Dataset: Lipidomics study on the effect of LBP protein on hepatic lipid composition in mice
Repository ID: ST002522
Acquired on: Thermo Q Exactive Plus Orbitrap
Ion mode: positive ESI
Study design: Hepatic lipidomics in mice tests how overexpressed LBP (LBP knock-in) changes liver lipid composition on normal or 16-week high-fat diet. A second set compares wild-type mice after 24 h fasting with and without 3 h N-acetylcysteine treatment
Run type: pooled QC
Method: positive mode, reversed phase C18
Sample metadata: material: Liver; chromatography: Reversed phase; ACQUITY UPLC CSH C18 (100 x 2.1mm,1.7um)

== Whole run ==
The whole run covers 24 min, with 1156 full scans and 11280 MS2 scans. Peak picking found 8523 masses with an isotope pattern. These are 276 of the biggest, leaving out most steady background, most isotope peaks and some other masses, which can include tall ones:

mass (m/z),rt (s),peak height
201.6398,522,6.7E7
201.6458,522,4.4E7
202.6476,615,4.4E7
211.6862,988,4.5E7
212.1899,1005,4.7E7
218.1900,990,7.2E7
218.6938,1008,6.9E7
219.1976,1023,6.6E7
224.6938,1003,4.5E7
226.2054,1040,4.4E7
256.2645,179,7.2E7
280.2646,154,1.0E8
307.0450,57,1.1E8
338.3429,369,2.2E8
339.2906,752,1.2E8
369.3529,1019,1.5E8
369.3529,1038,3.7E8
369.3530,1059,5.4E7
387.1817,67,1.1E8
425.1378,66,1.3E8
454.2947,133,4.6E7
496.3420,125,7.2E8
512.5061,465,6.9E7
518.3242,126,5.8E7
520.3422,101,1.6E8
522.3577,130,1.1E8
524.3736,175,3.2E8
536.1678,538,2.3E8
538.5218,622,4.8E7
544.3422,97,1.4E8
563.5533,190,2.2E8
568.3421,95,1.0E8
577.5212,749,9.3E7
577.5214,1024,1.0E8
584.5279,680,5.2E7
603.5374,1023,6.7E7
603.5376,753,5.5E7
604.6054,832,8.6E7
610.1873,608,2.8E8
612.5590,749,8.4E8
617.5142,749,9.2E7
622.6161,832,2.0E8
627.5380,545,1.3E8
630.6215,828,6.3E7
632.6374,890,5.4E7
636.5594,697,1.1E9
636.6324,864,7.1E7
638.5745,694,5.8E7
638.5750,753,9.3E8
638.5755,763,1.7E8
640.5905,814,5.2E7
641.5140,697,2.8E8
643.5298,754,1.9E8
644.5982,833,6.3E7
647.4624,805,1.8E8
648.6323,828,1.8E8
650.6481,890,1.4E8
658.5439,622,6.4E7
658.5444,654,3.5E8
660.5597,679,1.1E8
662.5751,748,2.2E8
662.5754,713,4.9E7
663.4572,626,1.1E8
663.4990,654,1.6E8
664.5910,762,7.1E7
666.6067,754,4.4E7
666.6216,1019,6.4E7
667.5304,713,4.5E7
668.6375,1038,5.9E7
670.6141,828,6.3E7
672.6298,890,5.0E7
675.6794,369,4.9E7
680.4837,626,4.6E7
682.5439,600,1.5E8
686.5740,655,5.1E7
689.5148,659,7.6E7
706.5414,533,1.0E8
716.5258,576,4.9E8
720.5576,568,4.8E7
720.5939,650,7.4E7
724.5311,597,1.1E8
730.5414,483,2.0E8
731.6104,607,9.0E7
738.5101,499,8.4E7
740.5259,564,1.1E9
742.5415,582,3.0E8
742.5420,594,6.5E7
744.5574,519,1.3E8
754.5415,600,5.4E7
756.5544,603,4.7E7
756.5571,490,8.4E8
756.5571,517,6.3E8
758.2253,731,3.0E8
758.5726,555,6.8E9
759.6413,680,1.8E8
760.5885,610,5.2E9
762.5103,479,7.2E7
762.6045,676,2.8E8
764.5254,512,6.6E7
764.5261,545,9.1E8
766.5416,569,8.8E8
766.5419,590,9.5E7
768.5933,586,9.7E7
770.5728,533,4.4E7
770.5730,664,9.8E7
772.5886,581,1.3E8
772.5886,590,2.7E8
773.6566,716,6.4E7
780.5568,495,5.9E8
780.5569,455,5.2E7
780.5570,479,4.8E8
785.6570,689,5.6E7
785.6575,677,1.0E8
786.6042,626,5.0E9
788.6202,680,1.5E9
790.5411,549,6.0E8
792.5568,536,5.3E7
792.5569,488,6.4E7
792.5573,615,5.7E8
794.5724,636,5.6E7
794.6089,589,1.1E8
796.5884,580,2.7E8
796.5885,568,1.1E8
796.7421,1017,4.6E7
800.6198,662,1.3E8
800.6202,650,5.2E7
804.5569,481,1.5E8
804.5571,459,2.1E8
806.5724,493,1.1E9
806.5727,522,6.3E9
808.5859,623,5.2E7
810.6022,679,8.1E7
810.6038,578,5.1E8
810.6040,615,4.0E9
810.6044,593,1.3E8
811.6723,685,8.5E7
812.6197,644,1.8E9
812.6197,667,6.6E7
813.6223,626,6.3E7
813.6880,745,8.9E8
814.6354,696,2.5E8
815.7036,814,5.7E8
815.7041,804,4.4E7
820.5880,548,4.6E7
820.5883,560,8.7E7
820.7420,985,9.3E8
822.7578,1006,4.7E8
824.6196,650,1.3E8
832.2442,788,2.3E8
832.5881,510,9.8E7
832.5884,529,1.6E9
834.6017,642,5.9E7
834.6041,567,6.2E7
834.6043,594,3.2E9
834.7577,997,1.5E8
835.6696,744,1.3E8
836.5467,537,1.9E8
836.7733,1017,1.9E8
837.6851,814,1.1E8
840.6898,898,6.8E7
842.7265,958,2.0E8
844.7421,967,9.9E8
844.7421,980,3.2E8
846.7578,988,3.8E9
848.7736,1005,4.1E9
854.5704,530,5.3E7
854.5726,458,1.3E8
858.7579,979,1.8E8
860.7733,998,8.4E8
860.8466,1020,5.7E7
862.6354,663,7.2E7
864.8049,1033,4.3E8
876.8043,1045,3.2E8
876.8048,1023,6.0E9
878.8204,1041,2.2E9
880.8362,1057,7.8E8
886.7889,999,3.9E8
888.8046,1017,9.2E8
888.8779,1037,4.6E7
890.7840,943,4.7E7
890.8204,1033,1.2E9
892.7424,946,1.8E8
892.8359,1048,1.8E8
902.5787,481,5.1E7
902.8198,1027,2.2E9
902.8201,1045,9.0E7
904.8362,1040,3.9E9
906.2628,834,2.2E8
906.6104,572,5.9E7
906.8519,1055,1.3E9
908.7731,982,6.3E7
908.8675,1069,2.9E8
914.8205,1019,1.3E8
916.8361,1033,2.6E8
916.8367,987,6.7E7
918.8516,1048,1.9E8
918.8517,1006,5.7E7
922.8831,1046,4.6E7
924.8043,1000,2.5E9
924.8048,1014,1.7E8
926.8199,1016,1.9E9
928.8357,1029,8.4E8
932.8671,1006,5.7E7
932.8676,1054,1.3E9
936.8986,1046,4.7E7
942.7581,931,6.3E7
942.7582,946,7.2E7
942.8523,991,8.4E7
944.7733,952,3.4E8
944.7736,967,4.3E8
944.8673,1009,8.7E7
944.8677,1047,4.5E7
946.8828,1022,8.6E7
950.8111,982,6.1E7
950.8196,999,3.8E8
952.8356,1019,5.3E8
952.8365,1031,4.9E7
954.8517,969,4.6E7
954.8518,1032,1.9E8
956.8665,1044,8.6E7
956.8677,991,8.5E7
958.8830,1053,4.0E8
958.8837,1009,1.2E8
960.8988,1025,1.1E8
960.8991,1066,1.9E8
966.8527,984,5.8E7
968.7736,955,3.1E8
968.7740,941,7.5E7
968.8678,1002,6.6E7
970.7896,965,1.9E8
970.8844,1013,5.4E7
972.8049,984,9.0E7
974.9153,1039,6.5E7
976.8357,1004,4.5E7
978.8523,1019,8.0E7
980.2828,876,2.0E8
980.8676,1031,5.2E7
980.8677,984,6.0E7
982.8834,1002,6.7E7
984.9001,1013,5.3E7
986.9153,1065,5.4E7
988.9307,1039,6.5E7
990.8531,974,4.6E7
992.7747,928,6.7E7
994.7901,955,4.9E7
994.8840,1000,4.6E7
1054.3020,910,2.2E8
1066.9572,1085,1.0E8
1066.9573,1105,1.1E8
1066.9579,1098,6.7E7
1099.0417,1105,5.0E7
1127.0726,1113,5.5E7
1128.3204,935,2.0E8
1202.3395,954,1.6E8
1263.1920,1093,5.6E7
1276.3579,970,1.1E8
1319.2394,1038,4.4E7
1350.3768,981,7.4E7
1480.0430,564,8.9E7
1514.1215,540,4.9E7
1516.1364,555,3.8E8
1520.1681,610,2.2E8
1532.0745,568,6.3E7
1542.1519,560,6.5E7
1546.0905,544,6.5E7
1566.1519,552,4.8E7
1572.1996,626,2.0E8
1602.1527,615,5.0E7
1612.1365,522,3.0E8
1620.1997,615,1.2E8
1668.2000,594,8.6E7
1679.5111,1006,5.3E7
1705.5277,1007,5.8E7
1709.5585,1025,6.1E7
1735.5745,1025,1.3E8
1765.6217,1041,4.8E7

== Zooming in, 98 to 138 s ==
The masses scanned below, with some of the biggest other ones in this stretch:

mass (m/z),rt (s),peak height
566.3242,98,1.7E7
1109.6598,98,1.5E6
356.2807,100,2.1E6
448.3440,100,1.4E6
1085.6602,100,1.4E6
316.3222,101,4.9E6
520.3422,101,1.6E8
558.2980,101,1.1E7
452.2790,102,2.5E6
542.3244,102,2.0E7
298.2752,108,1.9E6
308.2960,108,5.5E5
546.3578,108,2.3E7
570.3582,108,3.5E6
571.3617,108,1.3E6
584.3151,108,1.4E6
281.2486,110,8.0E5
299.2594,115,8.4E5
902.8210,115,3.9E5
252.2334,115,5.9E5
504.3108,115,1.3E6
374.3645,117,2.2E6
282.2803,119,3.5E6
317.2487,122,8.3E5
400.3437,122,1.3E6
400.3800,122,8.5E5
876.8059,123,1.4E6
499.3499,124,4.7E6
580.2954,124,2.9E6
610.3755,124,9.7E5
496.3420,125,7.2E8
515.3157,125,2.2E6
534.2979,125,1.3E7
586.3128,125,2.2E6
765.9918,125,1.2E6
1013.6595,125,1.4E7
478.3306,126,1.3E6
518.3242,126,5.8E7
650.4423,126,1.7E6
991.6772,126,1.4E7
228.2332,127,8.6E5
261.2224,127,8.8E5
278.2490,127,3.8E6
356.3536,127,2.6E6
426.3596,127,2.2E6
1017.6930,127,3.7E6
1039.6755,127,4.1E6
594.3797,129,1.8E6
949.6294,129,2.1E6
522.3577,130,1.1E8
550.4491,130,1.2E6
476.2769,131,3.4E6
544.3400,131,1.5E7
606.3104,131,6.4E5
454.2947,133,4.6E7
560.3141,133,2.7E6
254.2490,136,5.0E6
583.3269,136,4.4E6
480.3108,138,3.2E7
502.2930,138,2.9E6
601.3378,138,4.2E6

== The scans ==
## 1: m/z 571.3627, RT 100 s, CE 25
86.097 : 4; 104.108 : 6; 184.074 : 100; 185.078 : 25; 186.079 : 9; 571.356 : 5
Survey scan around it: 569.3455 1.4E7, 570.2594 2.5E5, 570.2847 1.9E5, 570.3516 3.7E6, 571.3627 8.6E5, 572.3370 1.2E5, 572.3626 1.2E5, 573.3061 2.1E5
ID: Likely the lipid LPC 22:5 (C30H52NO7P, [M+H]+). The selected precursor is its M+1 isotope peak. (p = 0.70)

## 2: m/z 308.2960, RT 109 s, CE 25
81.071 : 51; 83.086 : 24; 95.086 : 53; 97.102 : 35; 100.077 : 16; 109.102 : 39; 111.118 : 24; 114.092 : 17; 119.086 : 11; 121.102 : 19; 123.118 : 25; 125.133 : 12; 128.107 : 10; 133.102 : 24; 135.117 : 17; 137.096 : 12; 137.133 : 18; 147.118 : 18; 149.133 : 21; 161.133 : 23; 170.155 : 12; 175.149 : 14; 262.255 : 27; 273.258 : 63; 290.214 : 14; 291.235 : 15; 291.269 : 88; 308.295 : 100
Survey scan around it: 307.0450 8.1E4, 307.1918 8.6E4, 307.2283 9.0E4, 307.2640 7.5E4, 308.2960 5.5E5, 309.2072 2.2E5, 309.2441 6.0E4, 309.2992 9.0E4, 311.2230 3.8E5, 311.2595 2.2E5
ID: Neutral losses: C2H6O to 262.255. Small ions: 170.155 C10H20NO+, 149.133 C11H17+, 137.133 C10H17+, 125.133 C9H17+, 123.118 C9H15+, 111.118 C8H15+, 109.102 C8H13+, 100.077 C5H10NO+, 97.102 C7H13+, 95.086 C7H11+, 83.086 C6H11+, 81.071 C6H9+.

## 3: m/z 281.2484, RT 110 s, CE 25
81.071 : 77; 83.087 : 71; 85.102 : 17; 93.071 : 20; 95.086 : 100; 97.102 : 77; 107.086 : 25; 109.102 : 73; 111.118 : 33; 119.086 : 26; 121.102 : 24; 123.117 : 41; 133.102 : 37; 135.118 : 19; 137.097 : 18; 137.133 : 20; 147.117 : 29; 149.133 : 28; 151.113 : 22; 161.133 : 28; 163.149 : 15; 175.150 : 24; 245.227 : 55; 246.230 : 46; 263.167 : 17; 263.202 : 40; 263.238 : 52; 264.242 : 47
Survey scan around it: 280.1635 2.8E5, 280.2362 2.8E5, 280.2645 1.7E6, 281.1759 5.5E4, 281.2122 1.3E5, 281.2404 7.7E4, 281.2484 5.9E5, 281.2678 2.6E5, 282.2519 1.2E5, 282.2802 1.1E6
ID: Ion formula C18H33O2+; adduct and structure open. (p = 1.00). Likely class: Fatty Acyls.
Peaks:
- m/z 263.238 C18H31O+ (loss of H2O)
- m/z 245.227 C18H29+ (loss of 2 H2O)
- m/z 163.149 C12H19+
- m/z 151.113 C10H15O+
- m/z 149.133 C11H17+
- m/z 147.117 C11H15+
- m/z 137.133 C10H17+
- m/z 137.097 C9H13O+
- m/z 135.118 C10H15+
- m/z 133.102 C10H13+
- m/z 123.117 C9H15+
- m/z 119.086 C9H11+
- m/z 111.118 C8H15+
- m/z 109.102 C8H13+
- m/z 107.086 C8H11+
- m/z 97.102 C7H13+
- m/z 95.086 C7H11+
- m/z 93.071 C7H9+
- m/z 85.102 C6H13+
- m/z 83.087 C6H11+
- m/z 81.071 C6H9+

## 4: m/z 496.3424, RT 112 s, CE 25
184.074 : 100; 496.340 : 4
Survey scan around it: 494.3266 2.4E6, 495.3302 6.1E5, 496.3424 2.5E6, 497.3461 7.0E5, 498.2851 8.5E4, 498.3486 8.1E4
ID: Ion formula C24H51NO7P+; adduct and structure open. (p = 0.99). Likely class: Glycerophospholipids.
Peaks:
- m/z 496.340 precursor
- m/z 184.074 C5H15NO4P+

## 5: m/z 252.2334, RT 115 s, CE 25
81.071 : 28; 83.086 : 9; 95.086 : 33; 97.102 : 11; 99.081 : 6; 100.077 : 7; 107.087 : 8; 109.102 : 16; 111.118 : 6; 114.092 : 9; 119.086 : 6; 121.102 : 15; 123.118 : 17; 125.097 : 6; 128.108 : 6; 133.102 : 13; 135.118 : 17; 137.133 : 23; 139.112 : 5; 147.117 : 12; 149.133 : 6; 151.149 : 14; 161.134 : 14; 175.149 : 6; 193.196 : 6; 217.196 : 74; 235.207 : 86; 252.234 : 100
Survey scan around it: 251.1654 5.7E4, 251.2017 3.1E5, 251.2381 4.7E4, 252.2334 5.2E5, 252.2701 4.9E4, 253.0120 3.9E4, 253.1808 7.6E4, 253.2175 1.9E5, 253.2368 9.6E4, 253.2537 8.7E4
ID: Ion C16H30NO+, likely [M+H]+ of C16H29NO; structure open. (p = 0.84). Likely class: Fatty Acyls.
Peaks:
- m/z 252.234 precursor
- m/z 235.207 C16H27O+ (loss of NH3)
- m/z 217.196 C16H25+ (loss of H2O + NH3)
- m/z 193.196 C14H25+ (loss of C2H5NO)
- m/z 175.149 C13H19+
- m/z 151.149 C11H19+
- m/z 149.133 C11H17+
- m/z 139.112 C9H15O+
- m/z 137.133 C10H17+
- m/z 135.118 C10H15+
- m/z 133.102 C10H13+
- m/z 128.108 C7H14NO+
- m/z 125.097 C8H13O+
- m/z 123.118 C9H15+
- m/z 119.086 C9H11+
- m/z 114.092 C6H12NO+
- m/z 111.118 C8H15+
- m/z 109.102 C8H13+
- m/z 107.087 C8H11+
- m/z 100.077 C5H10NO+
- m/z 99.081 C6H11O+
- m/z 97.102 C7H13+
- m/z 95.086 C7H11+
- m/z 83.086 C6H11+
- m/z 81.071 C6H9+

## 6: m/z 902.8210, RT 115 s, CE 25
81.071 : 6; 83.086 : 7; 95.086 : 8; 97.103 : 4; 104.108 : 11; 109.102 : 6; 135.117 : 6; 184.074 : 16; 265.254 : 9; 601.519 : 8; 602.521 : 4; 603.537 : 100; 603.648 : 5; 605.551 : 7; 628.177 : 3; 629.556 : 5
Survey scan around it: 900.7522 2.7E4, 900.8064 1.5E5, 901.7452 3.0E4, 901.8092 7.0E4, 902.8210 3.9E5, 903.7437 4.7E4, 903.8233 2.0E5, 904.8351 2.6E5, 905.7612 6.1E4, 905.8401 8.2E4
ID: Ion formula C57H108NO6+; adduct and structure open.

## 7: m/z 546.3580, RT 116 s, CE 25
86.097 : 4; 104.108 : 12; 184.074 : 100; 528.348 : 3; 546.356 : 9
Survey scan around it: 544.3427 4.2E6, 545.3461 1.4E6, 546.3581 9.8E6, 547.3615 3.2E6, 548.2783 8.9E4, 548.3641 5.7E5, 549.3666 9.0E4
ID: lysophosphatidylcholine; LPC 20:3; C28H52NO7P; [M+H]+.
Peaks:
- m/z 546.356 precursor
- m/z 184.074 C5H15NO4P+
- m/z 104.108 C5H14NO+

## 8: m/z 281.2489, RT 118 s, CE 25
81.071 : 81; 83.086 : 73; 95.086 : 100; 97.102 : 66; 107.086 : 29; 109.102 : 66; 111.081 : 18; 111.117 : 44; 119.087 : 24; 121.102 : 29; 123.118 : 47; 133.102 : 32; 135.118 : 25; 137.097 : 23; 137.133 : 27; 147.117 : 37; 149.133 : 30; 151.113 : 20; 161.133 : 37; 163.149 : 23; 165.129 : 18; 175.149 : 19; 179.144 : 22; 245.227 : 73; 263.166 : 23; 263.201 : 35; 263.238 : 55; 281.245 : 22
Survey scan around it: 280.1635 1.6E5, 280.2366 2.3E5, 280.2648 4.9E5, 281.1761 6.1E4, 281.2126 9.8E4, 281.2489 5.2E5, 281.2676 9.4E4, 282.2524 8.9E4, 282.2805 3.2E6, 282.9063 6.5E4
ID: Ion formula C18H33O2+; adduct and structure open. (p = 1.00). Likely class: Fatty Acyls.
Peaks:
- m/z 263.238 C18H31O+ (loss of H2O)
- m/z 245.227 C18H29+ (loss of 2 H2O)
- m/z 179.144 C12H19O+
- m/z 165.129 C11H17O+
- m/z 163.149 C12H19+
- m/z 151.113 C10H15O+
- m/z 149.133 C11H17+
- m/z 137.097 C9H13O+
- m/z 135.118 C10H15+
- m/z 133.102 C10H13+
- m/z 123.118 C9H15+
- m/z 119.087 C9H11+
- m/z 111.117 C8H15+
- m/z 111.081 C7H11O+
- m/z 109.102 C8H13+
- m/z 107.086 C8H11+
- m/z 97.102 C7H13+
- m/z 95.086 C7H11+
- m/z 83.086 C6H11+
- m/z 81.071 C6H9+

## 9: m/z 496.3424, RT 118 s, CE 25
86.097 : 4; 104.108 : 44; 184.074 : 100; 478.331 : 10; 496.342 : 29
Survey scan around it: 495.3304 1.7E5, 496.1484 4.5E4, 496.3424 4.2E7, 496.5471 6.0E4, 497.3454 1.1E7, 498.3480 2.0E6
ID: Lipid: LPC 16:0 (C24H50NO7P, [M+H]+).
Peaks:
- m/z 496.342 precursor
- m/z 478.331 C24H49NO6P+ (loss of H2O)
- m/z 184.074 C5H15NO4P+
- m/z 104.108 C5H14NO+
- m/z 86.097 C5H12N+

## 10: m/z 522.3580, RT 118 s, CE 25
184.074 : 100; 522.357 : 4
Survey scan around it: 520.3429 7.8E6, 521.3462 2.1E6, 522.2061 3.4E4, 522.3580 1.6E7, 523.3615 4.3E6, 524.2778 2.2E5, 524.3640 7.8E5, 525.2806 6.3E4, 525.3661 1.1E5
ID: Ion formula C26H53NO7P+; adduct and structure open. (p = 1.00). Likely class: Glycerophospholipids.
Peaks:
- m/z 522.357 precursor
- m/z 184.074 C5H15NO4P+

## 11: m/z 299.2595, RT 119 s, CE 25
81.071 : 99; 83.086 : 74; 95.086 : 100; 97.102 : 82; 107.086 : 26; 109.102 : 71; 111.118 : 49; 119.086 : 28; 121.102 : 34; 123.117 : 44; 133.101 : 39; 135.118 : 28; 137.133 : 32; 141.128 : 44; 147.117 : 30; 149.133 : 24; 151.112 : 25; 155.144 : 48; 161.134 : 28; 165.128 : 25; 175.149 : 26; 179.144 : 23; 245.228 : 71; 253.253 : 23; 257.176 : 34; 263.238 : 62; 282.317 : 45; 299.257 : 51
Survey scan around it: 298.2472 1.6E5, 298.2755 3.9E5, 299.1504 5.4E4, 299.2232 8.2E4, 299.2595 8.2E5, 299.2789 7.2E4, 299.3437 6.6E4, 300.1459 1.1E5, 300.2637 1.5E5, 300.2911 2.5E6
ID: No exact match. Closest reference: FA 18:2 ([M+H]+ 281.2475), shifted by +18.0106 (+H2O). Ion formula C18H35O3+. Reads as water added: a hydrated form, or a less dehydrated ion of the same compound. The formula is firmer than the structure.
Peaks:
- m/z 263.238 C18H31O+ (loss of 2 H2O)
- m/z 245.228 C18H29+ (loss of 3 H2O)
- m/z 161.134 C12H17+
- m/z 155.144 C10H19O+
- m/z 151.112 C10H15O+
- m/z 149.133 C11H17+
- m/z 147.117 C11H15+
- m/z 141.128 C9H17O+
- m/z 137.133 C10H17+
- m/z 135.118 C10H15+
- m/z 133.101 C10H13+
- m/z 123.117 C9H15+
- m/z 119.086 C9H11+
- m/z 111.118 C8H15+
- m/z 109.102 C8H13+
- m/z 107.086 C8H11+
- m/z 97.102 C7H13+
- m/z 95.086 C7H11+
- m/z 83.086 C6H11+
- m/z 81.071 C6H9+

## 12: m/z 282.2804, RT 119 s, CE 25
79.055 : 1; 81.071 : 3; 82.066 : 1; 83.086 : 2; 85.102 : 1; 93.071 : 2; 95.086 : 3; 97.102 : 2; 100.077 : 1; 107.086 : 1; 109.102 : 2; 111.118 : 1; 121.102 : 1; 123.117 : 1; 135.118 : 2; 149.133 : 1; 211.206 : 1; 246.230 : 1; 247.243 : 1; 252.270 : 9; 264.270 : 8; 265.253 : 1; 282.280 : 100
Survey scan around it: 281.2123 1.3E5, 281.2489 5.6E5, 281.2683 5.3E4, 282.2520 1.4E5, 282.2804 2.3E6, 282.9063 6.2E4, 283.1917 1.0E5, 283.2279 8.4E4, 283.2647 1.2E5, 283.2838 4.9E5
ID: Ion formula C18H36NO+; adduct and structure open. (p = 1.00).
Peaks:
- m/z 282.280 precursor
- m/z 264.270 C18H34N+ (loss of H2O)
- m/z 252.270 C17H34N+ (loss of CH2O)
- m/z 247.243 C18H31+ (loss of H2O + NH3)
- m/z 149.133 C11H17+
- m/z 135.118 C10H15+
- m/z 123.117 C9H15+
- m/z 111.118 C8H15+
- m/z 109.102 C8H13+
- m/z 107.086 C8H11+
- m/z 100.077 C5H10NO+
- m/z 97.102 C7H13+
- m/z 95.086 C7H11+
- m/z 93.071 C7H9+
- m/z 85.102 C6H13+
- m/z 83.086 C6H11+
- m/z 82.066 C5H8N+
- m/z 81.071 C6H9+
- m/z 79.055 C6H7+

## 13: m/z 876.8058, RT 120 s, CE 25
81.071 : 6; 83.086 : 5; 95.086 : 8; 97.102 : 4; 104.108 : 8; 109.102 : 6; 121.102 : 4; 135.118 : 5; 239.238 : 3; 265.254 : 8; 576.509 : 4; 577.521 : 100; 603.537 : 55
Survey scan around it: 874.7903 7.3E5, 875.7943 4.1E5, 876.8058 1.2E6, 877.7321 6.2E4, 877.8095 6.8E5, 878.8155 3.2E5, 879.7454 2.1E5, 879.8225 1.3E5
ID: [M+NH4]+ of TG 52:2, C55H102O6 (rule-based lipid annotation).
Peaks:
- m/z 265.254 C18H33O+
- m/z 135.118 C10H15+
- m/z 109.102 C8H13+
- m/z 97.102 C7H13+
- m/z 95.086 C7H11+
- m/z 83.086 C6H11+
- m/z 81.071 C6H9+

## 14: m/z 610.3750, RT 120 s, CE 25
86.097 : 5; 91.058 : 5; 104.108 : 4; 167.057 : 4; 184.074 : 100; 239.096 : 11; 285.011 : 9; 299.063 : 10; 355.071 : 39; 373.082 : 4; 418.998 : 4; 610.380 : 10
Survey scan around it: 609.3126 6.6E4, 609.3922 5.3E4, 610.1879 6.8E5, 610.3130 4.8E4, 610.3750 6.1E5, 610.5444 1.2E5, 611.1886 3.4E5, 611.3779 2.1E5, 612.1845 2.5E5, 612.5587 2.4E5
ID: Tentatively the lipid PC 21:1;O2 (C29H57NO10P, [M]+). This scan alone may not settle the call. (p = 0.55) The spectrum may be mixed.
Peaks:
- m/z 610.380 precursor
- m/z 239.096 C15H13NO2+•
- m/z 184.074 C5H15NO4P+
- m/z 167.057 C5H11O6+
- m/z 86.097 C5H12N+

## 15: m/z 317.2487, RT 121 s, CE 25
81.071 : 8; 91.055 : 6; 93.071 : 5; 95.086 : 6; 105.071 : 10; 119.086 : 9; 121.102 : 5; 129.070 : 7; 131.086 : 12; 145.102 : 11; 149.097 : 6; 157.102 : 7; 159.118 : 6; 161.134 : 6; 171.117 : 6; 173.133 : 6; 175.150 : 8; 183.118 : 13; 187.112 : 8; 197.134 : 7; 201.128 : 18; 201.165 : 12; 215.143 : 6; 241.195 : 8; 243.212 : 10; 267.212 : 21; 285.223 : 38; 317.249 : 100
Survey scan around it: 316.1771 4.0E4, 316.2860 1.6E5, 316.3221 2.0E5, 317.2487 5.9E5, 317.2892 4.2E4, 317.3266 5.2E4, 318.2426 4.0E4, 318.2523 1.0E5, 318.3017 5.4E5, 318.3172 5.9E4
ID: Ion C21H33O2+, likely [M+H]+ of C21H32O2; structure open. (p = 0.75). Likely class: Fatty Acyls.
Peaks:
- m/z 317.249 precursor
- m/z 285.223 C20H29O+ (loss of CH4O)
- m/z 267.212 C20H27+
- m/z 243.212 C18H27+ (loss of C3H6O2)
- m/z 201.165 C15H21+
- m/z 201.128 C14H17O+
- m/z 187.112 C13H15O+
- m/z 175.150 C13H19+
- m/z 171.117 C13H15+
- m/z 161.134 C12H17+
- m/z 159.118 C12H15+
- m/z 157.102 C12H13+
- m/z 149.097 C10H13O+
- m/z 145.102 C11H13+
- m/z 131.086 C10H11+
- m/z 129.070 C10H9+
- m/z 119.086 C9H11+
- m/z 105.071 C8H9+
- m/z 95.086 C7H11+
- m/z 93.071 C7H9+
- m/z 91.055 C7H7+
- m/z 81.071 C6H9+

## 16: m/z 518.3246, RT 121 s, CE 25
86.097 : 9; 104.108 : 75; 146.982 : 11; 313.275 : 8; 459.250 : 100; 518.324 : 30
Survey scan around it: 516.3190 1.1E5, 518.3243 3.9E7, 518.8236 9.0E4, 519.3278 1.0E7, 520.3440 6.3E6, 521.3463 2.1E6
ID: Appears at about the same time as scan 9, and together they fit one molecule, C24H50NO7P, as [M+H]+ there and [M+Na]+ here. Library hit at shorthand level: LPC 16:0 | C24H50NO7P | [M+Na]+. Belongs to lysophosphatidylcholine.
Peaks:
- m/z 518.324 precursor
- m/z 459.250 C21H41NaO7P+ (loss of C3H9N)
- m/z 313.275 C19H37O3+
- m/z 146.982 C2H5NaO4P+
- m/z 104.108 C5H14NO+
- m/z 86.097 C5H12N+

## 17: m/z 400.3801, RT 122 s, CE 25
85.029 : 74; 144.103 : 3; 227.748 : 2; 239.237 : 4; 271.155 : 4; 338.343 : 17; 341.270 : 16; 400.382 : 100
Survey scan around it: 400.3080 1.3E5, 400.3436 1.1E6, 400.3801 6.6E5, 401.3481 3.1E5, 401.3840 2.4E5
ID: Ion formula probably C24H50NO3+. Another ion of the same compound would help confirm this. (p = 0.70) The spectrum may be mixed.
Peaks:
- m/z 400.382 precursor
- m/z 85.029 C4H5O2+

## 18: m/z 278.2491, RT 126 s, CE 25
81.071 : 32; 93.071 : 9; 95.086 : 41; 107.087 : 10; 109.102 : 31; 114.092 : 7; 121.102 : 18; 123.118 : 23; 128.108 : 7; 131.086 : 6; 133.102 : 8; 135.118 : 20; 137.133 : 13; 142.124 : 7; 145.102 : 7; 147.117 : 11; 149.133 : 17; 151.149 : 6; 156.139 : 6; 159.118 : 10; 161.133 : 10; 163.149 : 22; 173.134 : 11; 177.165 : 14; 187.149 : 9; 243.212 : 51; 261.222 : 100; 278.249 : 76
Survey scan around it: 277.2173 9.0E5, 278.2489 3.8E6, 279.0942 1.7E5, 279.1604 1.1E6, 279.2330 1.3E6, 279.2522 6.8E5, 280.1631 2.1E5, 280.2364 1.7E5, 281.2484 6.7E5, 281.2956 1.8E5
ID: Ion formula C18H32NO+; adduct and structure open. (p = 0.96).
Peaks:
- m/z 278.249 precursor
- m/z 177.165 C13H21+
- m/z 163.149 C12H19+
- m/z 161.133 C12H17+
- m/z 156.139 C9H18NO+
- m/z 151.149 C11H19+
- m/z 149.133 C11H17+
- m/z 147.117 C11H15+
- m/z 145.102 C11H13+
- m/z 142.124 C8H16NO+
- m/z 137.133 C10H17+
- m/z 135.118 C10H15+
- m/z 133.102 C10H13+
- m/z 131.086 C10H11+
- m/z 128.108 C7H14NO+
- m/z 123.118 C9H15+
- m/z 114.092 C6H12NO+
- m/z 109.102 C8H13+
- m/z 107.087 C8H11+
- m/z 95.086 C7H11+
- m/z 93.071 C7H9+
- m/z 81.071 C6H9+

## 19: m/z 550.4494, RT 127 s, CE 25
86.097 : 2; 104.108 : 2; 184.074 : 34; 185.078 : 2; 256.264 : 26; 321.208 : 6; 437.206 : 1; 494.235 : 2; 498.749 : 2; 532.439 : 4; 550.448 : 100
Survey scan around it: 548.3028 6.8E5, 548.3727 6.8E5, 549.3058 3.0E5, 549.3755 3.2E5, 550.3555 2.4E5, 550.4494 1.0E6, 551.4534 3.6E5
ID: Neutral losses: H2O to 532.439. Small ions: 104.108 C5H14NO+, 86.097 C5H12N+.

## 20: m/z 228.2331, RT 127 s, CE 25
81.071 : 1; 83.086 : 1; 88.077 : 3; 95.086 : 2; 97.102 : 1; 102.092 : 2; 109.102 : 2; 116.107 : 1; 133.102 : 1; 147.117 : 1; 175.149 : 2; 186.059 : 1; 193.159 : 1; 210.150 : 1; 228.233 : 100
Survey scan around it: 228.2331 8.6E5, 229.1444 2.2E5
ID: Likely Tetradecanamide, CCCCCCCCCCCCCC(N)=O or a close isomer (C14H29NO, [M+H]+). (p = 0.70). Likely class: Fatty Acyls.
Peaks:
- m/z 228.233 precursor
- m/z 116.107 C6H14NO+
- m/z 109.102 C8H13+
- m/z 102.092 C5H12NO+
- m/z 97.102 C7H13+
- m/z 95.086 C7H11+
- m/z 88.077 C4H10NO+
- m/z 83.086 C6H11+
- m/z 81.071 C6H9+

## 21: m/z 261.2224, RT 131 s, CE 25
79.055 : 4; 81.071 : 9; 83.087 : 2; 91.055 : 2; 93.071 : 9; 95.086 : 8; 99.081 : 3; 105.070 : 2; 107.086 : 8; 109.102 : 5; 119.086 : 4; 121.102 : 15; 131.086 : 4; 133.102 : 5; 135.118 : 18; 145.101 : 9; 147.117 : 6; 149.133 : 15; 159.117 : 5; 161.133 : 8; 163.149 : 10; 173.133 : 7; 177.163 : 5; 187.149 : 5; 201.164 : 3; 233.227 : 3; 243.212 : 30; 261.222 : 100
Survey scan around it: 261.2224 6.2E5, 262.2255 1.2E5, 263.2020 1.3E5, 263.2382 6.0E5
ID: Neutral losses: H2O to 243.212, CO to 233.227. Small ions: 163.149 C12H19+, 135.118 C10H15+, 119.086 C9H11+, 109.102 C8H13+, 107.086 C8H11+, 105.070 C8H9+, 95.086 C7H11+, 93.071 C7H9+, 91.055 C7H7+, 83.087 C6H11+, 81.071 C6H9+, 79.055 C6H7+.

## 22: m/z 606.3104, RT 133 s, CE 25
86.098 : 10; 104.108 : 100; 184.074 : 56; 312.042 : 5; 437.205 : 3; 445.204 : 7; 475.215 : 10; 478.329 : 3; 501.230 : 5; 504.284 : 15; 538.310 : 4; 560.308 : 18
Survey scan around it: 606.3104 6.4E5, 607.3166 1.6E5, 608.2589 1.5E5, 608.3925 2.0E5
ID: Neutral losses: CH2O2 to 560.308. Small ions: 104.108 C5H14NO+, 86.098 C5H12N+.

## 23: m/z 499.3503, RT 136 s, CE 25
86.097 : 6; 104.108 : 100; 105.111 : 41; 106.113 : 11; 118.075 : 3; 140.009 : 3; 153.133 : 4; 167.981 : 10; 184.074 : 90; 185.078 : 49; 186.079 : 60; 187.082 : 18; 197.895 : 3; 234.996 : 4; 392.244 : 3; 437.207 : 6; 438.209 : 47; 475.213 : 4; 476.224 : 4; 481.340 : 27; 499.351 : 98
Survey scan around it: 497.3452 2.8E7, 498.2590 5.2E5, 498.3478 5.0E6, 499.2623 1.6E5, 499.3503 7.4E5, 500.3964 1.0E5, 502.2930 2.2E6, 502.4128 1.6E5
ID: Small ions: 104.108 C5H14NO+, 86.097 C5H12N+.

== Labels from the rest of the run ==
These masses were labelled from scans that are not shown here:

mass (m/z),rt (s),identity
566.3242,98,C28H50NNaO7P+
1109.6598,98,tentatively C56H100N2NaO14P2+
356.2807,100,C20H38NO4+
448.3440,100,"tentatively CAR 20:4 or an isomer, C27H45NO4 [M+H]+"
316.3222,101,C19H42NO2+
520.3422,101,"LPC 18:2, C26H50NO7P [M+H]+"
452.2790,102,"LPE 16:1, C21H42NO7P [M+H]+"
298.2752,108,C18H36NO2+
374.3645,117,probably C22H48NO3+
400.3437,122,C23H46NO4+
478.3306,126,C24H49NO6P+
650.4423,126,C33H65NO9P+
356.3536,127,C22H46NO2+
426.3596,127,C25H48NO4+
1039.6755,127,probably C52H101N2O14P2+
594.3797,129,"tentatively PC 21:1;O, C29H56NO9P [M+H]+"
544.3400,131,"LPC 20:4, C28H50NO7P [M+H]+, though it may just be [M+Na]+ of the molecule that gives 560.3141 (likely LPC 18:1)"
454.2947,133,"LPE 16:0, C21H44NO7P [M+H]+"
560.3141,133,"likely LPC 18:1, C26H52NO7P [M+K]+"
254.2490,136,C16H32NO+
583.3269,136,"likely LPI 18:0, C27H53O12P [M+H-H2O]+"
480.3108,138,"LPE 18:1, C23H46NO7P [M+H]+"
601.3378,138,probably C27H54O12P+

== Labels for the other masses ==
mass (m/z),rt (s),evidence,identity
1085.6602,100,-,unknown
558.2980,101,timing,probably [M+K]+ of the molecule that gives 520.3422 (LPC 18:2)
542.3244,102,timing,probably [M+Na]+ of the molecule that gives 520.3422 (LPC 18:2)
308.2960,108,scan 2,unknown
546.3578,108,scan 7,"LPC 20:3, C28H52NO7P [M+H]+"
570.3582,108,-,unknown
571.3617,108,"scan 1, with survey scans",probably an isotope peak of 570.3582
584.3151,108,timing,probably [M+K]+ of the molecule that gives 546.3578 (LPC 20:3)
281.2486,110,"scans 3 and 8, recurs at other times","C18H33O2+ (perhaps background, or a peak's tail)"
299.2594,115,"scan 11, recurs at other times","C18H35O3+ (perhaps background, or a peak's tail)"
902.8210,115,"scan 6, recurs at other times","probably C57H108NO6+ (perhaps background, or a peak's tail)"
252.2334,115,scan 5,probably C16H29NO [M+H]+
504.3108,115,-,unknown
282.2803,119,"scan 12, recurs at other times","C18H36NO+ (perhaps background, or a peak's tail)"
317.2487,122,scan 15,probably C21H32O2 [M+H]+
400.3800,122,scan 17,tentatively C24H50NO3+ (the spectrum may be mixed)
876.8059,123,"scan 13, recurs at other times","TG 52:2, C55H102O6 [M+NH4]+ (perhaps background, or a peak's tail)"
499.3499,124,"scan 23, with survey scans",probably an isotope peak of 496.3420
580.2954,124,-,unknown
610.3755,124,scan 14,"tentatively PC 21:1;O2, C29H57NO10P [M]+ (the spectrum may be mixed)"
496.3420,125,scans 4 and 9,"LPC 16:0, C24H50NO7P [M+H]+"
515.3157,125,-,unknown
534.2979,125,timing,probably [M+K]+ of the molecule that gives 496.3420 (LPC 16:0)
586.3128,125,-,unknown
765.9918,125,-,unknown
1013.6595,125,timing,probably [2M+Na]+ of the molecule that gives 496.3420 (LPC 16:0)
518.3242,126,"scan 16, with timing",probably [M+Na]+ of the molecule that gives 496.3420 (LPC 16:0)
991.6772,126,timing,probably [2M+H]+ of the molecule that gives 496.3420 (LPC 16:0)
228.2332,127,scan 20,"likely Tetradecanamide or an isomer, C14H29NO [M+H]+, usually a lab contaminant"
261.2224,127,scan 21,unknown
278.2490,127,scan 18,C18H32NO+
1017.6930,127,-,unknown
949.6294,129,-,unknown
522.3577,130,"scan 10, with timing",probably [M+H]+ of the molecule that gives 560.3141 (likely LPC 18:1)
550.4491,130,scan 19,unknown
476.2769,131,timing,probably [M+Na]+ of the molecule that gives 454.2947 (LPE 16:0)
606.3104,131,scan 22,unknown
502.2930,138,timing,probably [M+Na]+ of the molecule that gives 480.3108 (LPE 18:1)

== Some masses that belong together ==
- At 101 s, 3 masses probably come from one molecule, LPC 18:2 (C26H50NO7P): 520.3422 [M+H]+, 542.3244 [M+Na]+ and 558.2980 [M+K]+.
- At 108 s, 2 masses probably come from one molecule, LPC 20:3 (C28H52NO7P): 546.3578 [M+H]+ and 584.3151 [M+K]+.
- At 125 s, 5 masses probably come from one molecule, LPC 16:0 (C24H50NO7P): 496.3420 [M+H]+, 518.3242 [M+Na]+, 534.2979 [M+K]+, 991.6772 [2M+H]+ and 1013.6595 [2M+Na]+.
- At 133 s, 2 masses probably come from one molecule, LPE 16:0 (C21H44NO7P): 454.2947 [M+H]+ and 476.2769 [M+Na]+.
- At 133 s, 2 masses probably come from one molecule, likely LPC 18:1 (C26H52NO7P): 560.3141 [M+K]+ and 522.3577 [M+H]+.
- At 138 s, 2 masses probably come from one molecule, LPE 18:1 (C23H46NO7P): 480.3108 [M+H]+ and 502.2930 [M+Na]+.